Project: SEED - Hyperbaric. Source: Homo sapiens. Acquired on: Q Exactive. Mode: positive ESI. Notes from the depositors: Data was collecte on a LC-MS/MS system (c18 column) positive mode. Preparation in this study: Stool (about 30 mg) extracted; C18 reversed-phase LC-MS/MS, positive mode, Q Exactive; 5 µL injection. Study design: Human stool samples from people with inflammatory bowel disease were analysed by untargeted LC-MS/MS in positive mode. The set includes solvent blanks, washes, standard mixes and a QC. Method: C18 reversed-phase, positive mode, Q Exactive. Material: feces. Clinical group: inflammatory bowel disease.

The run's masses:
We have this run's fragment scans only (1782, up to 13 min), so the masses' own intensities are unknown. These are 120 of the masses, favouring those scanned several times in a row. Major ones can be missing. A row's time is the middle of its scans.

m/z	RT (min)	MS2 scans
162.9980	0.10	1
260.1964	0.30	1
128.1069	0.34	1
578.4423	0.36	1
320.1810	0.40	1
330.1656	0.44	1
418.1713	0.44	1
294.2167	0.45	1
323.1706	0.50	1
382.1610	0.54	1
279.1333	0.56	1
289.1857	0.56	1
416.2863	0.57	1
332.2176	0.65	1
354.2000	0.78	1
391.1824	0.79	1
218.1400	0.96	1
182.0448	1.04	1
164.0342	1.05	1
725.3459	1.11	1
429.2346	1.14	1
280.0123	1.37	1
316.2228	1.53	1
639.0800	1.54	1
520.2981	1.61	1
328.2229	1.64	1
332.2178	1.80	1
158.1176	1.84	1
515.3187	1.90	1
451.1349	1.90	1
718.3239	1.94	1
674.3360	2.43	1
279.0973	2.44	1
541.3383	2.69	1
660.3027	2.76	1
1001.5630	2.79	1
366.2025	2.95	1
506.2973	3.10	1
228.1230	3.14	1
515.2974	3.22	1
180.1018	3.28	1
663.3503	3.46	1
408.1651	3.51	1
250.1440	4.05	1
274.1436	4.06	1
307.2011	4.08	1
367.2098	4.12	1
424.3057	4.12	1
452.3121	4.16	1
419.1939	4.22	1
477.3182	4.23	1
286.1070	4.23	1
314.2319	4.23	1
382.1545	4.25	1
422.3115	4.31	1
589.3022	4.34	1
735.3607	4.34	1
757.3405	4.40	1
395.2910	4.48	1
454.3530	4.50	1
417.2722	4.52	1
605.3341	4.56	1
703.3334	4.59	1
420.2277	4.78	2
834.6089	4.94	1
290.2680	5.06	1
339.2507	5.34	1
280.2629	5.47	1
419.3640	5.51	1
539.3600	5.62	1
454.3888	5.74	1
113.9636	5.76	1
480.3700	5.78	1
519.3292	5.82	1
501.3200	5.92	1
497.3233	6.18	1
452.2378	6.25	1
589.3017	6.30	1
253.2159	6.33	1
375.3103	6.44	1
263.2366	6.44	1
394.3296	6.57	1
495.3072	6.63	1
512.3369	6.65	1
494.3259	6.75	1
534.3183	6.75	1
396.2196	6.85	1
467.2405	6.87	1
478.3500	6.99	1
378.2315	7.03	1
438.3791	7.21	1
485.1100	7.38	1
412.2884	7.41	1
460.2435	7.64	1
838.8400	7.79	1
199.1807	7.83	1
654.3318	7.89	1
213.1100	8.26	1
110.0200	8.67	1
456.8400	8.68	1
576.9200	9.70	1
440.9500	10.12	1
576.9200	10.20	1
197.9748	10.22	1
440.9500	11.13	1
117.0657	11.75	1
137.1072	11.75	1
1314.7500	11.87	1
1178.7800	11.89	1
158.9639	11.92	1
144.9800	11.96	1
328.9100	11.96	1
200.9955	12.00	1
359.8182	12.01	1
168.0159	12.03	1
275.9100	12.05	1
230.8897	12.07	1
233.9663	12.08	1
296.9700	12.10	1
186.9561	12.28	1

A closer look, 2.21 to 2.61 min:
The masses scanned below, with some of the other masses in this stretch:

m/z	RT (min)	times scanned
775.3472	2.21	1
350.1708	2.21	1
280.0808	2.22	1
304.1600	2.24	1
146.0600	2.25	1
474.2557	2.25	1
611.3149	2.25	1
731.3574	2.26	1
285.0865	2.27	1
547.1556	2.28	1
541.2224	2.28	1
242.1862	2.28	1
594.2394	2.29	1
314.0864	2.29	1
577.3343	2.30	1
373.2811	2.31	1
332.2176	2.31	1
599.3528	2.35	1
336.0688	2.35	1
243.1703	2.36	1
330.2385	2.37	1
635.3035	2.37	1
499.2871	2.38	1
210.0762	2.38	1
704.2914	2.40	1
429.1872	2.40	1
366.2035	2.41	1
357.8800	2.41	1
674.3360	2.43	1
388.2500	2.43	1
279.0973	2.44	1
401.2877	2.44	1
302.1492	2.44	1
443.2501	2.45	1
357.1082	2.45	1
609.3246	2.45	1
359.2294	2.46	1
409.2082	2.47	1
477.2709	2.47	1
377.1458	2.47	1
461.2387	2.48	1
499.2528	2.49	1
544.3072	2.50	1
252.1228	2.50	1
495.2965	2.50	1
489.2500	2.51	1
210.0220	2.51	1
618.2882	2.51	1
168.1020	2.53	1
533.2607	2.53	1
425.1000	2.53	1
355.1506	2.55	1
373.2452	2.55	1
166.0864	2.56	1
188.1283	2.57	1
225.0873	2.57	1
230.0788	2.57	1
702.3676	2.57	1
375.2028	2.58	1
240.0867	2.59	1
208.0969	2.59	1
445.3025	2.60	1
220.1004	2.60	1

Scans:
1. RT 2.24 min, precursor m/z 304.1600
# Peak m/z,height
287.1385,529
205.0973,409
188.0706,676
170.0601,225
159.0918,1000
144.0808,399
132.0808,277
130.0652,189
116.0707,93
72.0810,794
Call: Low-mass fragments fit 159.0918 C10H11N2+, 72.0810 C4H10N+. Often a marker: 159.0918 (tryptophan immonium); isomers are possible. No formula scored well. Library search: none.

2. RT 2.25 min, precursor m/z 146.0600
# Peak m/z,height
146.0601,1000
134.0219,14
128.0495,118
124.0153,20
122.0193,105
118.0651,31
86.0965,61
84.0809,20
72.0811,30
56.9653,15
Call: Ion formula C9H8NO+; adduct and structure open.

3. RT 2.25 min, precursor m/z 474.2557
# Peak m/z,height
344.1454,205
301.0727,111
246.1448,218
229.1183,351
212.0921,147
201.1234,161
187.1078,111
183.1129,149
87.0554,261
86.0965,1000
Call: C20H36N5O8+; most likely C20H35N5O8 as [M+H]+. No structure assigned. (p = 0.96).
Peaks: 86.0965 C5H12N+; 87.0554 C3H7N2O+; 183.1129 C9H15N2O2+; 187.1078 C8H15N2O3+; 201.1234 C9H17N2O3+; 229.1183 C10H17N2O4+; 246.1448 C10H20N3O4+; 344.1454 C14H22N3O7+

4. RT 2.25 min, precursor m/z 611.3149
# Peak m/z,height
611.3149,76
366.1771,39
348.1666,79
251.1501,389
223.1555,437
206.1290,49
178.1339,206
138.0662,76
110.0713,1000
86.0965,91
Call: C26H43N8O9+; most likely C26H42N8O9 as [M+H]+. No structure assigned. (p = 0.99).
Peaks: 86.0965 C5H12N+; 110.0713 C5H8N3+; 138.0662 C6H8N3O+; 178.1339 C10H16N3+; 206.1290 C11H16N3O+; 223.1555 C11H19N4O+; 611.3149 C26H43N8O9+ (precursor)

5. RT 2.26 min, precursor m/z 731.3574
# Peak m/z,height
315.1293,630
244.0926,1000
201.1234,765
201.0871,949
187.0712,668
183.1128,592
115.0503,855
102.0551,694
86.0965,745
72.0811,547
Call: C30H51N8O13+; most likely C30H50N8O13 as [M+H]+. No structure assigned. (p = 0.84). Class: Polypeptides.
Peaks: 72.0811 C4H10N+; 86.0965 C5H12N+; 102.0551 C4H8NO2+; 115.0503 C4H7N2O2+; 183.1128 C9H15N2O2+; 187.0712 C7H11N2O4+; 201.0871 C8H13N2O4+; 201.1234 C9H17N2O3+; 244.0926 C9H14N3O5+

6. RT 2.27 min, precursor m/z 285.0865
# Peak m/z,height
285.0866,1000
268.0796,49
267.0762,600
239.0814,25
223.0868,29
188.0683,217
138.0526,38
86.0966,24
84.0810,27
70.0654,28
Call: C15H13N2O4+; most likely C15H12N2O4 as [M+H]+. No structure assigned. (p = 0.81).
Possible structures for C15H12N2O4 [M+H]+ (probability): Griseoluteic acid, COc1ccc(CO)c2nc3cccc(C(=O)O)c3nc12 27%; 5-(2-hydroxyacetyl)-5,10-dihydrophenazine-1-carboxylic acid, O=C(O)c1cccc2c1Nc1ccccc1N2C(=O)CO 4%; not listed 69%
Peaks: 223.0868 C14H11N2O+; 239.0814 C14H11N2O2+; 267.0762 C15H11N2O3+; 285.0866 C15H13N2O4+ (precursor)

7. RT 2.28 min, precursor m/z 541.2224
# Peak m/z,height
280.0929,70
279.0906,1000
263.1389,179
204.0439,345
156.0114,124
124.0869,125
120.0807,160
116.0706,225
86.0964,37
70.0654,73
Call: Low-mass fragments fit 124.0869 C6H10N3+, 120.0807 C8H10N+, 116.0706 C5H10NO2+, 70.0654 C4H8N+. Often a marker: 120.0807 (phenylalanine immonium); isomers are possible. No formula scored well. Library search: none.

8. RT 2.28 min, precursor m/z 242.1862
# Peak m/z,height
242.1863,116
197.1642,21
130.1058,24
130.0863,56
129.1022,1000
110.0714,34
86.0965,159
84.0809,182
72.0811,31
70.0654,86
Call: Ion formula C12H24N3O2+; adduct and structure open. (p = 0.98). Class: Carboxylic acids and derivatives.
Possible structures (probability): isoleucyl-lysine, CCC(C)C(N)C(=O)NC(CCCCN)C(=O)O as [M+H-H2O]+ 8%; 3-(4-aminobutyl)-6-(2-methylpropyl)piperazine-2,5-dione, CC(C)CC1NC(=O)C(CCCCN)NC1=O as [M+H]+ 8%; not listed 84%
Peaks: 70.0654 C4H8N+; 84.0809 C5H10N+; 86.0965 C5H12N+; 129.1022 C6H13N2O+; 130.0863 C6H12NO2+; 242.1863 C12H24N3O2+ (precursor)

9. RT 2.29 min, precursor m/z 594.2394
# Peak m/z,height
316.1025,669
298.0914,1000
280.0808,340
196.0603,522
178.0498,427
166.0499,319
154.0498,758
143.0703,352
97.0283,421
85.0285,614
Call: Ion formula C25H40NO15+; adduct and structure open. (p = 0.92). Class: Benzene and substituted derivatives.
Peaks: 85.0285 C4H5O2+; 97.0283 C5H5O2+; 143.0703 C7H11O3+; 154.0498 C7H8NO3+; 166.0499 C8H8NO3+; 178.0498 C9H8NO3+; 196.0603 C9H10NO4+; 280.0808 C13H14NO6+; 298.0914 C13H16NO7+; 316.1025 C13H18NO8+

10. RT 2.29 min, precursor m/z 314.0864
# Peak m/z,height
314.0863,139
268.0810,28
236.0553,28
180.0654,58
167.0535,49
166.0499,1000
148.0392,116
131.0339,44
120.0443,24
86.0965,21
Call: C13H15NO8, [M+H]+: CC(O)(CC(Nc1cc(C(=O)O)ccc1O)C(=O)O)C(=O)O or an isomer (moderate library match).
Peaks: 120.0443 C7H6NO+; 148.0392 C8H6NO2+; 166.0499 C8H8NO3+; 180.0654 C9H10NO3+; 268.0810 C12H14NO6+; 314.0863 C13H16NO8+ (precursor)

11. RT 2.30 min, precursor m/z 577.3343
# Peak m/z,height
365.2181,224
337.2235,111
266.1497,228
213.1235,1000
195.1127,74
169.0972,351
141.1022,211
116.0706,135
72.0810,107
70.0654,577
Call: C28H45N6O7+; most likely C28H44N6O7 as [M+H]+. No structure assigned. (p = 0.97). Class: Polypeptides.
Possible structures for C28H44N6O7 [M+H]+ (probability): CC(N)C(=O)N1CCCC1C(=O)N1CCCC1C(=O)NC(C(=O)N1CCCC1C(=O)N1CCCC1C(=O)O)C(C)C (in silico) 19%; not listed 81%
Peaks: 70.0654 C4H8N+; 72.0810 C4H10N+; 116.0706 C5H10NO2+; 141.1022 C7H13N2O+; 169.0972 C8H13N2O2+; 195.1127 C10H15N2O2+; 213.1235 C10H17N2O3+; 266.1497 C13H20N3O3+; 365.2181 C18H29N4O4+

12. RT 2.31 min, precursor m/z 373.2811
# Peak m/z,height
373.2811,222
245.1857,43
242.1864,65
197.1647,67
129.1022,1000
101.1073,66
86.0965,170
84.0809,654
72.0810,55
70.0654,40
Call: Tentatively Leu-Lys-Leu, CC(C)CC(N)C(=O)NC(CCCCN)C(=O)NC(CC(C)C)C(=O)O or a related isomer (C18H36N4O4, [M+H]+). (p = 0.52). Class: Polypeptides.
Peaks: 70.0654 C4H8N+; 72.0810 C4H10N+; 84.0809 C5H10N+; 86.0965 C5H12N+; 101.1073 C5H13N2+; 129.1022 C6H13N2O+; 197.1647 C11H21N2O+; 242.1864 C12H24N3O2+; 245.1857 C12H25N2O3+; 373.2811 C18H37N4O4+ (precursor)

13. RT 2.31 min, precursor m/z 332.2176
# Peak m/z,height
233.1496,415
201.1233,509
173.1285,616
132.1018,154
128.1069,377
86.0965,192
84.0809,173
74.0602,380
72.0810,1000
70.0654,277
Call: C15H30N3O5+; most likely C15H29N3O5 as [M+H]+. No structure assigned. (p = 1.00). Class: Polypeptides.
Possible structures for C15H29N3O5 [M+H]+ (probability): Val-Thr-Leu, CC(C)CC(NC(=O)C(NC(=O)C(N)C(C)C)C(C)O)C(=O)O 13%; Val-Thr-Ile, CCC(C)C(NC(=O)C(NC(=O)C(N)C(C)C)C(C)O)C(=O)O 5%; not listed 82%
Peaks: 70.0654 C4H8N+; 72.0810 C4H10N+; 74.0602 C3H8NO+; 84.0809 C5H10N+; 86.0965 C5H12N+; 128.1069 C7H14NO+; 132.1018 C6H14NO2+; 173.1285 C8H17N2O2+; 201.1233 C9H17N2O3+; 233.1496 C10H21N2O4+

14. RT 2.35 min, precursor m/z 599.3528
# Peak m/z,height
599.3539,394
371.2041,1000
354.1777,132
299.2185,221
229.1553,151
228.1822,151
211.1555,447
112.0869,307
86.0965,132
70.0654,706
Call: Ion formula probably C26H47N8O8+. Another ion of the same compound would help confirm this. (p = 0.58).
Peaks: 70.0654 C4H8N+; 86.0965 C5H12N+; 112.0869 C5H10N3+; 211.1555 C10H19N4O+; 228.1822 C10H22N5O+; 229.1553 C11H21N2O3+; 299.2185 C13H27N6O2+; 354.1777 C15H24N5O5+; 371.2041 C15H27N6O5+; 599.3539 C26H47N8O8+ (precursor)

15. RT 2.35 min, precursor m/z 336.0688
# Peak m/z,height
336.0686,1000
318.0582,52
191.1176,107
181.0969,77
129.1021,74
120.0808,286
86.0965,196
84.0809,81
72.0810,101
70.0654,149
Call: Appears at about the same time as scan 10, and together they fit one molecule, C13H15NO8, as [M+H]+ there and [M+Na]+ here. Tentatively CC(O)(CC(Nc1cc(C(=O)O)ccc1O)C(=O)O)C(=O)O or a related isomer (C13H15NO8, [M+Na]+). (p = 0.58). Class: Carboxylic acids and derivatives. Another ion of the same compound would help confirm this.
Peaks: 70.0654 C4H8N+; 72.0810 C4H10N+; 84.0809 C5H10N+; 86.0965 C5H12N+; 120.0808 C8H10N+; 318.0582 C13H13NNaO7+; 336.0686 C13H15NNaO8+ (precursor)

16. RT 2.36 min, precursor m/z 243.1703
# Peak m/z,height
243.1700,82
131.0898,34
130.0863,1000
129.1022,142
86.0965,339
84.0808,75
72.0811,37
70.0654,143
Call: C12H23N2O3+; most likely C12H22N2O3 as [M+H]+. No structure assigned. (p = 0.96). Class: Carboxylic acids and derivatives.
Peaks: 70.0654 C4H8N+; 84.0808 C5H10N+; 86.0965 C5H12N+; 129.1022 C6H13N2O+; 130.0863 C6H12NO2+; 243.1700 C12H23N2O3+ (precursor)

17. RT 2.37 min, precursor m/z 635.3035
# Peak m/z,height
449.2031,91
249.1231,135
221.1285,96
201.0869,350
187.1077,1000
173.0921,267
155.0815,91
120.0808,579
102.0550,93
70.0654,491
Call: C29H43N6O10+; most likely C29H42N6O10 as [M+H]+. No structure assigned. (p = 0.99). Class: Polypeptides.
Possible structures for C29H42N6O10 [M+H]+ (probability): CC(N)C(=O)NC(CCC(=O)O)C(=O)NC(Cc1ccccc1)C(=O)NC(C(=O)N1CCCC1C(=O)NC(C)C(=O)O)C(C)O (in silico) 14%; not listed 86%
Peaks: 70.0654 C4H8N+; 102.0550 C4H8NO2+; 120.0808 C8H10N+; 155.0815 C7H11N2O2+; 173.0921 C7H13N2O3+; 187.1077 C8H15N2O3+; 201.0869 C8H13N2O4+; 221.1285 C12H17N2O2+; 249.1231 C13H17N2O3+; 449.2031 C21H29N4O7+

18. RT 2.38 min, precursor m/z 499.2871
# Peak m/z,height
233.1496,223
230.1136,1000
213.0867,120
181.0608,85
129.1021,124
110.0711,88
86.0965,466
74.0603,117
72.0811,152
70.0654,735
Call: C22H39N6O7+; most likely C22H38N6O7 as [M+H]+. No structure assigned. (p = 0.96).
Peaks: 70.0654 C4H8N+; 72.0811 C4H10N+; 74.0603 C3H8NO+; 86.0965 C5H12N+; 110.0711 C5H8N3+; 129.1021 C6H13N2O+; 181.0608 C8H9N2O3+; 213.0867 C9H13N2O4+; 230.1136 C9H16N3O4+; 233.1496 C10H21N2O4+

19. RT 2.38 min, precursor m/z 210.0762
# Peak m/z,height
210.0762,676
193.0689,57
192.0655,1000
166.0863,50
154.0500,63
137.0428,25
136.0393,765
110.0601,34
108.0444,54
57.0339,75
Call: [M+H]+ of C10H11NO4, probably 2-hydroxy-5-(propanoylamino)benzoic acid, CCC(=O)Nc1ccc(O)c(C(=O)O)c1. (p = 0.75). Class: Benzene and substituted derivatives.
Possible structures for C10H11NO4 [M+H]+ (probability): 2-hydroxy-5-(propanoylamino)benzoic acid, CCC(=O)Nc1ccc(O)c(C(=O)O)c1 75%; 5-amino-2-hydroxy-3-propanoylbenzoic acid, CCC(=O)c1cc(N)cc(C(=O)O)c1O 5%; not listed 20%
Peaks: 57.0339 C3H5O+; 108.0444 C6H6NO+; 136.0393 C7H6NO2+; 154.0500 C7H8NO3+ from *Nc1ccc(O)c(C(=O)O)c1; 166.0863 C9H12NO2+; 192.0655 C10H10NO3+; 210.0762 C10H12NO4+ (precursor)

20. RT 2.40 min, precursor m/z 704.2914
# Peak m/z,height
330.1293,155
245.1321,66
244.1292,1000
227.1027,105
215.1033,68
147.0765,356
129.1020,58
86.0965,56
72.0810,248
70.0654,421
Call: Ion formula C28H46N7O12S+; adduct and structure open. (p = 0.97). Class: Carboxylic acids and derivatives.
Peaks: 70.0654 C4H8N+; 72.0810 C4H10N+; 86.0965 C5H12N+; 129.1020 C6H13N2O+; 147.0765 C5H11N2O3+; 227.1027 C10H15N2O4+; 244.1292 C10H18N3O4+

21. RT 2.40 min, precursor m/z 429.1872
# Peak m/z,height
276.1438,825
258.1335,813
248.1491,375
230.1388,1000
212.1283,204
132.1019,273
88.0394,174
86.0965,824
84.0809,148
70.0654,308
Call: Low-mass fragments fit 132.1019 C6H14NO2+, 88.0394 C3H6NO2+, 86.0965 C5H12N+, 84.0809 C5H10N+, 70.0654 C4H8N+. Often a marker: 86.0965 (leucine or isoleucine immonium), 70.0654 (proline immonium); isomers are possible. Ranked ion formulas (unconfirmed): C19H29N2O9+, score 0.41; C20H33N2O4S2+, score 0.10. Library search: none.

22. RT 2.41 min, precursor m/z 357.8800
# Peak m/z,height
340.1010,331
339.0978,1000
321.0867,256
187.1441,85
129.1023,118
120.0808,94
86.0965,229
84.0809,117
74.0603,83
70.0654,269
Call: Low-mass fragments fit 129.1023 C6H13N2O+, 120.0808 C8H10N+, 86.0965 C5H12N+, 84.0809 C5H10N+, 74.0603 C3H8NO+, 70.0654 C4H8N+. Often a marker: 86.0965 (leucine or isoleucine immonium), 70.0654 (proline immonium); isomers are possible. No formula scored well. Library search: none.

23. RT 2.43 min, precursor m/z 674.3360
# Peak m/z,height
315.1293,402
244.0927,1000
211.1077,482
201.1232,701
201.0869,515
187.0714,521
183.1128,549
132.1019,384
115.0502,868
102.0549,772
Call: C28H48N7O12+; most likely C28H47N7O12 as [M+H]+. No structure assigned. (p = 0.91). Class: Carboxylic acids and derivatives.
Peaks: 102.0549 C4H8NO2+; 115.0502 C4H7N2O2+; 132.1019 C6H14NO2+; 183.1128 C9H15N2O2+; 187.0714 C7H11N2O4+; 201.0869 C8H13N2O4+; 201.1232 C9H17N2O3+; 211.1077 C10H15N2O3+; 244.0927 C9H14N3O5+

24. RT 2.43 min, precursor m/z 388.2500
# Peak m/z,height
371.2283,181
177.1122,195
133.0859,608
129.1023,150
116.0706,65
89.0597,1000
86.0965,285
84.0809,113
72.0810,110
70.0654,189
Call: Low-mass fragments fit 133.0859 C6H13O3+, 129.1023 C6H13N2O+, 116.0706 C5H10NO2+, 89.0597 C4H9O2+, 86.0965 C5H12N+, 84.0809 C5H10N+, 72.0810 C4H10N+, 70.0654 C4H8N+. Often a marker: 133.0859 (polyethylene glycol unit), 89.0597 (polyethylene glycol unit), 86.0965 (leucine or isoleucine immonium); isomers are possible. No formula scored well. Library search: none.

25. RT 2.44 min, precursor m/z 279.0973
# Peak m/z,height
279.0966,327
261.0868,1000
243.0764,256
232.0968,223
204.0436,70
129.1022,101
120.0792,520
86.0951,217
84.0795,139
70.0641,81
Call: C13H15N2O5+; most likely C13H14N2O5 as [M+H]+. No structure assigned. This scan alone may not settle the call. (p = 0.77).
Peaks: 243.0764 C13H11N2O3+; 261.0868 C13H13N2O4+; 279.0966 C13H15N2O5+ (precursor)

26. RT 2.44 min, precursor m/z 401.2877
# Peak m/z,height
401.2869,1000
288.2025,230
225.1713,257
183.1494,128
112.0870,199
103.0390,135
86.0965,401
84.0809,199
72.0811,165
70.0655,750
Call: C18H37N6O4+; most likely C18H36N6O4 as [M+H]+. No structure assigned. (p = 0.96). Class: Polypeptides.
Possible structures for C18H36N6O4 [M+H]+ (probability): Arg-Ile-Ile, CCC(C)C(NC(=O)C(NC(=O)C(N)CCCN=C(N)N)C(C)CC)C(=O)O 8%; Arg-Ile-Leu, CCC(C)C(NC(=O)C(N)CCCN=C(N)N)C(=O)NC(CC(C)C)C(=O)O 4%; Arg-Leu-Ile, CCC(C)C(NC(=O)C(CC(C)C)NC(=O)C(N)CCCN=C(N)N)C(=O)O 4%; not listed 84%
Peaks: 70.0655 C4H8N+; 72.0811 C4H10N+; 84.0809 C5H10N+; 86.0965 C5H12N+; 103.0390 C4H7O3+; 112.0870 C5H10N3+; 183.1494 C10H19N2O+; 225.1713 C11H21N4O+; 288.2025 C12H26N5O3+; 401.2869 C18H37N6O4+ (precursor)

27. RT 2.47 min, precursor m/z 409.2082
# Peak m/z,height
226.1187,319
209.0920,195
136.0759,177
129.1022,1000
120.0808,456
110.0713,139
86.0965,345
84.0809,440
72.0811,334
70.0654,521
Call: [M+H]+ of C19H28N4O6; probably Asp-Lys-Phe, NCCCCC(NC(=O)C(N)CC(=O)O)C(=O)NC(Cc1ccccc1)C(=O)O or a near isomer. (p = 0.76). Class: Polypeptides.
Peaks: 70.0654 C4H8N+; 72.0811 C4H10N+; 84.0809 C5H10N+; 86.0965 C5H12N+; 110.0713 C5H8N3+; 120.0808 C8H10N+; 129.1022 C6H13N2O+; 136.0759 C8H10NO+; 209.0920 C10H13N2O3+; 226.1187 C10H16N3O3+

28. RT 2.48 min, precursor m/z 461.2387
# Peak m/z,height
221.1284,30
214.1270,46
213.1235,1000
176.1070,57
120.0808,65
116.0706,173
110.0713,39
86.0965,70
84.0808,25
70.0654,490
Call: Low-mass fragments fit 120.0808 C8H10N+, 116.0706 C5H10NO2+, 86.0965 C5H12N+, 70.0654 C4H8N+. Often a marker: 70.0654 (proline immonium); isomers are possible. Ranked ion formulas (unconfirmed): C23H33N4O6+, score 0.40. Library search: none.

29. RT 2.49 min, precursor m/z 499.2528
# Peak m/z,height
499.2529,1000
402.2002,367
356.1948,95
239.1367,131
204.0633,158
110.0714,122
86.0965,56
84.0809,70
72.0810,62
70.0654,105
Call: C24H36N4NaO6+; most likely C24H36N4O6 as [M+Na]+. No structure assigned. Another ion of the same compound would help confirm this. (p = 0.75).
Peaks: 70.0654 C4H8N+; 72.0810 C4H10N+; 84.0809 C5H10N+; 86.0965 C5H12N+; 110.0714 C5H8N3+; 204.0633 C9H11NNaO3+; 239.1367 C10H20N2NaO3+; 356.1948 C18H27N3NaO3+; 402.2002 C19H29N3NaO5+; 499.2529 C24H36N4NaO6+ (precursor)

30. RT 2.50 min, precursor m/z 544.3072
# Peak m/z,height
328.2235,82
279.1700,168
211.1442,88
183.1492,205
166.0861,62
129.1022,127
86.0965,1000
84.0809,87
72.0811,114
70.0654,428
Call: Low-mass fragments fit 129.1022 C6H13N2O+, 86.0965 C5H12N+, 84.0809 C5H10N+, 72.0811 C4H10N+, 70.0654 C4H8N+. Often a marker: 86.0965 (leucine or isoleucine immonium), 70.0654 (proline immonium); isomers are possible. No formula scored well. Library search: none.

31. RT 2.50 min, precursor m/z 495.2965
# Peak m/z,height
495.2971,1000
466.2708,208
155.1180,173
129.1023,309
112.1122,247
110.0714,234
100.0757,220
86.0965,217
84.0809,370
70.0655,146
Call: C28H39N4O4+; most likely C28H38N4O4 as [M+H]+. No structure assigned. (p = 0.83).
Possible structures for C28H38N4O4 [M+H]+ (probability): O=C1CC2NCCCNCCCCN(CCCN1)C(=O)CCc1ccc(O)c(c1)Oc1ccc2cc1 (in silico) 17%; not listed 83%
Peaks: 70.0655 C4H8N+; 84.0809 C5H10N+; 86.0965 C5H12N+; 100.0757 C5H10NO+; 110.0714 C5H8N3+; 112.1122 C7H14N+; 129.1023 C6H13N2O+; 155.1180 C8H15N2O+; 466.2708 C27H36N3O4+; 495.2971 C28H39N4O4+ (precursor)

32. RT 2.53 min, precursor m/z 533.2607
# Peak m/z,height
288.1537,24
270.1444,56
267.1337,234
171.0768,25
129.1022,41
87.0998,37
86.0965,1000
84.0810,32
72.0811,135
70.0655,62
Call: Low-mass fragments fit 86.0965 C5H12N+, 72.0811 C4H10N+, 70.0655 C4H8N+. Often a marker: 86.0965 (leucine or isoleucine immonium); isomers are possible. Ranked ion formulas (unconfirmed): C26H37N4O8+, score 0.10. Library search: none.

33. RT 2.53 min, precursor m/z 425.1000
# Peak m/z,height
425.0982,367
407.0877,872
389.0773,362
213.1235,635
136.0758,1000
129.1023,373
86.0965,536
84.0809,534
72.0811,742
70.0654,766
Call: Low-mass fragments fit 136.0758 C8H10NO+, 129.1023 C6H13N2O+, 86.0965 C5H12N+, 84.0809 C5H10N+, 72.0811 C4H10N+, 70.0654 C4H8N+. Often a marker: 136.0758 (tyrosine immonium), 86.0965 (leucine or isoleucine immonium), 84.0809 (lysine or pipecolate immonium); isomers are possible. No formula scored well. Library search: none.

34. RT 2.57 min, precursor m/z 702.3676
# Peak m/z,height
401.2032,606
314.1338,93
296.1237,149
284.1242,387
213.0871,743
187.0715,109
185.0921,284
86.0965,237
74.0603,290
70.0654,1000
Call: Low-mass fragments fit 86.0965 C5H12N+, 74.0603 C3H8NO+, 70.0654 C4H8N+. Often a marker: 86.0965 (leucine or isoleucine immonium), 70.0654 (proline immonium); isomers are possible. No formula scored well. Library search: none.

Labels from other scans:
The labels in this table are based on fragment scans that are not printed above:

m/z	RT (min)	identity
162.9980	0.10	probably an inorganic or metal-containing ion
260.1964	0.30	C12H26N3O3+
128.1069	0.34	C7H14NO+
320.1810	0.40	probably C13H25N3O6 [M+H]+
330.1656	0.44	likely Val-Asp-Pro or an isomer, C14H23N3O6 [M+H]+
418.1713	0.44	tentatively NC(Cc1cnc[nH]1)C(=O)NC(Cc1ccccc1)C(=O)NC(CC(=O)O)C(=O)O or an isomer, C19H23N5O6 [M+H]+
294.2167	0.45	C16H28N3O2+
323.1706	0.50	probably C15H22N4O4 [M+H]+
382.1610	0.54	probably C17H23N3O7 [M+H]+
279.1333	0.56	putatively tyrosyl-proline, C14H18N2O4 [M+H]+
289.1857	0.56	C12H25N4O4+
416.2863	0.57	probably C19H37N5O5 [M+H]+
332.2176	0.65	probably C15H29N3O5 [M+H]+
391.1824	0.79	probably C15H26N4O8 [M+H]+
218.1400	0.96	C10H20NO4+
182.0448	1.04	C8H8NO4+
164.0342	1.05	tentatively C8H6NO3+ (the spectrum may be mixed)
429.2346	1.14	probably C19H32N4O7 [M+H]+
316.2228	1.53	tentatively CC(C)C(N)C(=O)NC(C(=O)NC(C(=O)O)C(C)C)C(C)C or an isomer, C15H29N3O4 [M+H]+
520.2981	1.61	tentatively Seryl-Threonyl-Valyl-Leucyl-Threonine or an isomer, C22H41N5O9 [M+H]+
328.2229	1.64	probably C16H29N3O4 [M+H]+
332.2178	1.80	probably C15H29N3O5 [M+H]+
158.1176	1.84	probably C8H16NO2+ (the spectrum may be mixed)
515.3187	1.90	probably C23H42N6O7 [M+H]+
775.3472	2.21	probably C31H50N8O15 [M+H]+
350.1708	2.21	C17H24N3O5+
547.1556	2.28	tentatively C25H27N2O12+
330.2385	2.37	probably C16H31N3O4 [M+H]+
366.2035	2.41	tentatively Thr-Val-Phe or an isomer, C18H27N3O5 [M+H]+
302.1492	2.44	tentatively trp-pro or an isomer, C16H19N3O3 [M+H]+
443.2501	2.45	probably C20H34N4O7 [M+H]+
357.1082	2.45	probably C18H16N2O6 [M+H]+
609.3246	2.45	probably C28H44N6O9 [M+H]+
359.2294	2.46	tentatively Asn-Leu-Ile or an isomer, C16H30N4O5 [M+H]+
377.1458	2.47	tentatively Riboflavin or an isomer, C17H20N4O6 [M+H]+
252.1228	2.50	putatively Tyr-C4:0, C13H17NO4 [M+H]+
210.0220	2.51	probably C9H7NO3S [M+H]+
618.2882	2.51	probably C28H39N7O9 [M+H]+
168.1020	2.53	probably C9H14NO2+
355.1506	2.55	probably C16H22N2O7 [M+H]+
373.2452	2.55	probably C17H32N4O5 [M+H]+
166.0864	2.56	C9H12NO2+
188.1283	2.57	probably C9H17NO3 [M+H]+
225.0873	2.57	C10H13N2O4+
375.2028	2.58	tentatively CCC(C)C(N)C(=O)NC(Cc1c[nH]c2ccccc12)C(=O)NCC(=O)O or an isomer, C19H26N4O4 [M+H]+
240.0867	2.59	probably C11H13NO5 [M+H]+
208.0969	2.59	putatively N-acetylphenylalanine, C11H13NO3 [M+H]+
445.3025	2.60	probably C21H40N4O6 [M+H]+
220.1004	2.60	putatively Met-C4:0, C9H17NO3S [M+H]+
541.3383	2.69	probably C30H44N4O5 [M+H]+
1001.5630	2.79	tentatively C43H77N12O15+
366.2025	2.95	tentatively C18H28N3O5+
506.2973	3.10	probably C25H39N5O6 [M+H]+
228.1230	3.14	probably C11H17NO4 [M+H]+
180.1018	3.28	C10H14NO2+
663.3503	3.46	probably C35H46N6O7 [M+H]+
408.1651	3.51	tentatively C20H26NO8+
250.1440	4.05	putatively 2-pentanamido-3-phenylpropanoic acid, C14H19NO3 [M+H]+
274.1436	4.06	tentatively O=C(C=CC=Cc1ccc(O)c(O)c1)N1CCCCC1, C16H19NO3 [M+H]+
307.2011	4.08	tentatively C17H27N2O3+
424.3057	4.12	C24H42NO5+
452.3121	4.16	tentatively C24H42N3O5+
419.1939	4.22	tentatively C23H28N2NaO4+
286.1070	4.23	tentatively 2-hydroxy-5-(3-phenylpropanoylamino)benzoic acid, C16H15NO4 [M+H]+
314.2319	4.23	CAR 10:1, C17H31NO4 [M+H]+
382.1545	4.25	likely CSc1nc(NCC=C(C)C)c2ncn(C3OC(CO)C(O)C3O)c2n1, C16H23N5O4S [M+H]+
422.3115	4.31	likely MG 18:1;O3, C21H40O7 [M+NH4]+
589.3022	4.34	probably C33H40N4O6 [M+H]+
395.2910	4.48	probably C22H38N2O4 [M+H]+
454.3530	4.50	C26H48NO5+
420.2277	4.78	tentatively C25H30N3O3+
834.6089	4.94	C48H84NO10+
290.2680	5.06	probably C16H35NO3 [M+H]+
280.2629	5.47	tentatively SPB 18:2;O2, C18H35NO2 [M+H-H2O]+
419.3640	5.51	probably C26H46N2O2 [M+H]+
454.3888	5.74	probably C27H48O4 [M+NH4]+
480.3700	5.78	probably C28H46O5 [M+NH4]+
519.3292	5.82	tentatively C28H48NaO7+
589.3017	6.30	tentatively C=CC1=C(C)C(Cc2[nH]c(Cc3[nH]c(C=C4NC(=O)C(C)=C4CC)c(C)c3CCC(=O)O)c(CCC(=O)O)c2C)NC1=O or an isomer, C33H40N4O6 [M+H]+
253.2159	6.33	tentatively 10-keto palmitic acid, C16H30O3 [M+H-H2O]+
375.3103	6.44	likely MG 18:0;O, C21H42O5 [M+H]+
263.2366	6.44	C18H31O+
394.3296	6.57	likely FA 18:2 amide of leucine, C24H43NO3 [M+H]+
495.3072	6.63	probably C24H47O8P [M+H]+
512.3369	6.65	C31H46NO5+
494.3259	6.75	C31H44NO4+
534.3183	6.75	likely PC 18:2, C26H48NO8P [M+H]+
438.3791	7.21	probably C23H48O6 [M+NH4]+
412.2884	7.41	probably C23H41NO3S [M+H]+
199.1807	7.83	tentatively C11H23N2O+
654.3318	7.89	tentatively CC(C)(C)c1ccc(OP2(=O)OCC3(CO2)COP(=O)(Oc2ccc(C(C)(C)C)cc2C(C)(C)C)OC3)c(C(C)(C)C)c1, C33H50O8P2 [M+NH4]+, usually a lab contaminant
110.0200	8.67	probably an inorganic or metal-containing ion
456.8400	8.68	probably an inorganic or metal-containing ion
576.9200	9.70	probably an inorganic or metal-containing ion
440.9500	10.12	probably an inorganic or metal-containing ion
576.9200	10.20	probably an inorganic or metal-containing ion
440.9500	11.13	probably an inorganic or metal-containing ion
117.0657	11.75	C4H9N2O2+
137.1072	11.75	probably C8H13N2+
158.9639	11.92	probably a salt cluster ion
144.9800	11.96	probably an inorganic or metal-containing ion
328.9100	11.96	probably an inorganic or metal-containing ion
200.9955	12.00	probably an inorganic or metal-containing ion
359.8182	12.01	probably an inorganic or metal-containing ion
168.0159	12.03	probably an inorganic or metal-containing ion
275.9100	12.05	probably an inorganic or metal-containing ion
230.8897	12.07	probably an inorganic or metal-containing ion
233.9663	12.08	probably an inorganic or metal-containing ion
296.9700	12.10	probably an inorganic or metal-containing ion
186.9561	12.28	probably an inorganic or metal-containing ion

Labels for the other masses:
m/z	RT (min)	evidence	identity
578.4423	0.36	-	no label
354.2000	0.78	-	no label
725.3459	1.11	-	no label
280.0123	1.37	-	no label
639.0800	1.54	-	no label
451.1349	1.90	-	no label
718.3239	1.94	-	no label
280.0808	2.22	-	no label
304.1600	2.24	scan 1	no label
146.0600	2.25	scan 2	probably C9H8NO+
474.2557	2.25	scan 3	probably C20H35N5O8 [M+H]+
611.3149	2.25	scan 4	probably C26H42N8O9 [M+H]+
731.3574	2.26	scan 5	probably C30H50N8O13 [M+H]+
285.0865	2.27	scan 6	probably C15H12N2O4 [M+H]+
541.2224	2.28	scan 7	no label
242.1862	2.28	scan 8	C12H24N3O2+
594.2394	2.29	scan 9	C25H40NO15+
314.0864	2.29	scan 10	tentatively CC(O)(CC(Nc1cc(C(=O)O)ccc1O)C(=O)O)C(=O)O or an isomer, C13H15NO8 [M+H]+
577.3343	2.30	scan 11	probably C28H44N6O7 [M+H]+
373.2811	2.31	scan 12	tentatively Leu-Lys-Leu or an isomer, C18H36N4O4 [M+H]+
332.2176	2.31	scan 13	probably C15H29N3O5 [M+H]+
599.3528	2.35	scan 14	tentatively C26H47N8O8+
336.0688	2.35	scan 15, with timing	probably [M+Na]+ of the molecule that gives 314.0864 (tentatively CC(O)(CC(Nc1cc(C(=O)O)ccc1O)C(=O)O)C(=O)O or an isomer)
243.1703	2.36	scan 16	probably C12H22N2O3 [M+H]+
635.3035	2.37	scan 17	probably C29H42N6O10 [M+H]+
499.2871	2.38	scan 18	probably C22H38N6O7 [M+H]+
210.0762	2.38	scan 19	likely 2-hydroxy-5-(propanoylamino)benzoic acid, C10H11NO4 [M+H]+
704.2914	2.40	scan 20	C28H46N7O12S+
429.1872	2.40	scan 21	no label
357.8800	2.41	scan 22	no label
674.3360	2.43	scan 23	probably C28H47N7O12 [M+H]+
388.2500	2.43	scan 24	no label
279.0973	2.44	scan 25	probably C13H14N2O5 [M+H]+
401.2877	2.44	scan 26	probably C18H36N6O4 [M+H]+
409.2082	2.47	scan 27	likely Asp-Lys-Phe or an isomer, C19H28N4O6 [M+H]+
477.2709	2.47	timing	probably [M+H]+ of the molecule that gives 499.2528 (C24H36N4O6)
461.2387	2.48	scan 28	no label
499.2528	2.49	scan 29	probably C24H36N4O6 [M+Na]+
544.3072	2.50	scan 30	no label
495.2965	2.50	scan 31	probably C28H38N4O4 [M+H]+
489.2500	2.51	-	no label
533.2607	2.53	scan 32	no label
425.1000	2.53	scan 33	no label
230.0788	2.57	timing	probably [M+Na]+ of the molecule that gives 208.0969 (putatively N-acetylphenylalanine)
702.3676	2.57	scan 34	no label
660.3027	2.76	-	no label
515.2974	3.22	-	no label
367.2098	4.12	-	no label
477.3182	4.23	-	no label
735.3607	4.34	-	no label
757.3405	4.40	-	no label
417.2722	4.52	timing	probably [M+Na]+ of the molecule that gives 395.2910 (C22H38N2O4)
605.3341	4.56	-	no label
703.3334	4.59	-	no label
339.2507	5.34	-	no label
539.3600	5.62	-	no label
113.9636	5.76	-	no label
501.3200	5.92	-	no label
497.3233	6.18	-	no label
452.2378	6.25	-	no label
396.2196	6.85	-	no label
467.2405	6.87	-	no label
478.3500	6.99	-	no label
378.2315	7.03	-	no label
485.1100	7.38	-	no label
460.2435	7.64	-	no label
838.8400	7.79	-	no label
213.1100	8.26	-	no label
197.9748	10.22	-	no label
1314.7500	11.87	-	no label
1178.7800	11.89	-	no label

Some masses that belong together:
- At 2.29 min, 2 masses probably come from one molecule, tentatively CC(O)(CC(Nc1cc(C(=O)O)ccc1O)C(=O)O)C(=O)O or an isomer (C13H15NO8): 314.0864 [M+H]+ and 336.0688 [M+Na]+.
- At 2.49 min, 2 masses probably come from one molecule, C24H36N4O6: 499.2528 [M+Na]+ and 477.2709 [M+H]+.
- At 2.59 min, 2 masses probably come from one molecule, putatively N-acetylphenylalanine (C11H13NO3): 208.0969 [M+H]+ and 230.0788 [M+Na]+.
- At 4.48 min, 2 masses probably come from one molecule, C22H38N2O4: 395.2910 [M+H]+ and 417.2722 [M+Na]+.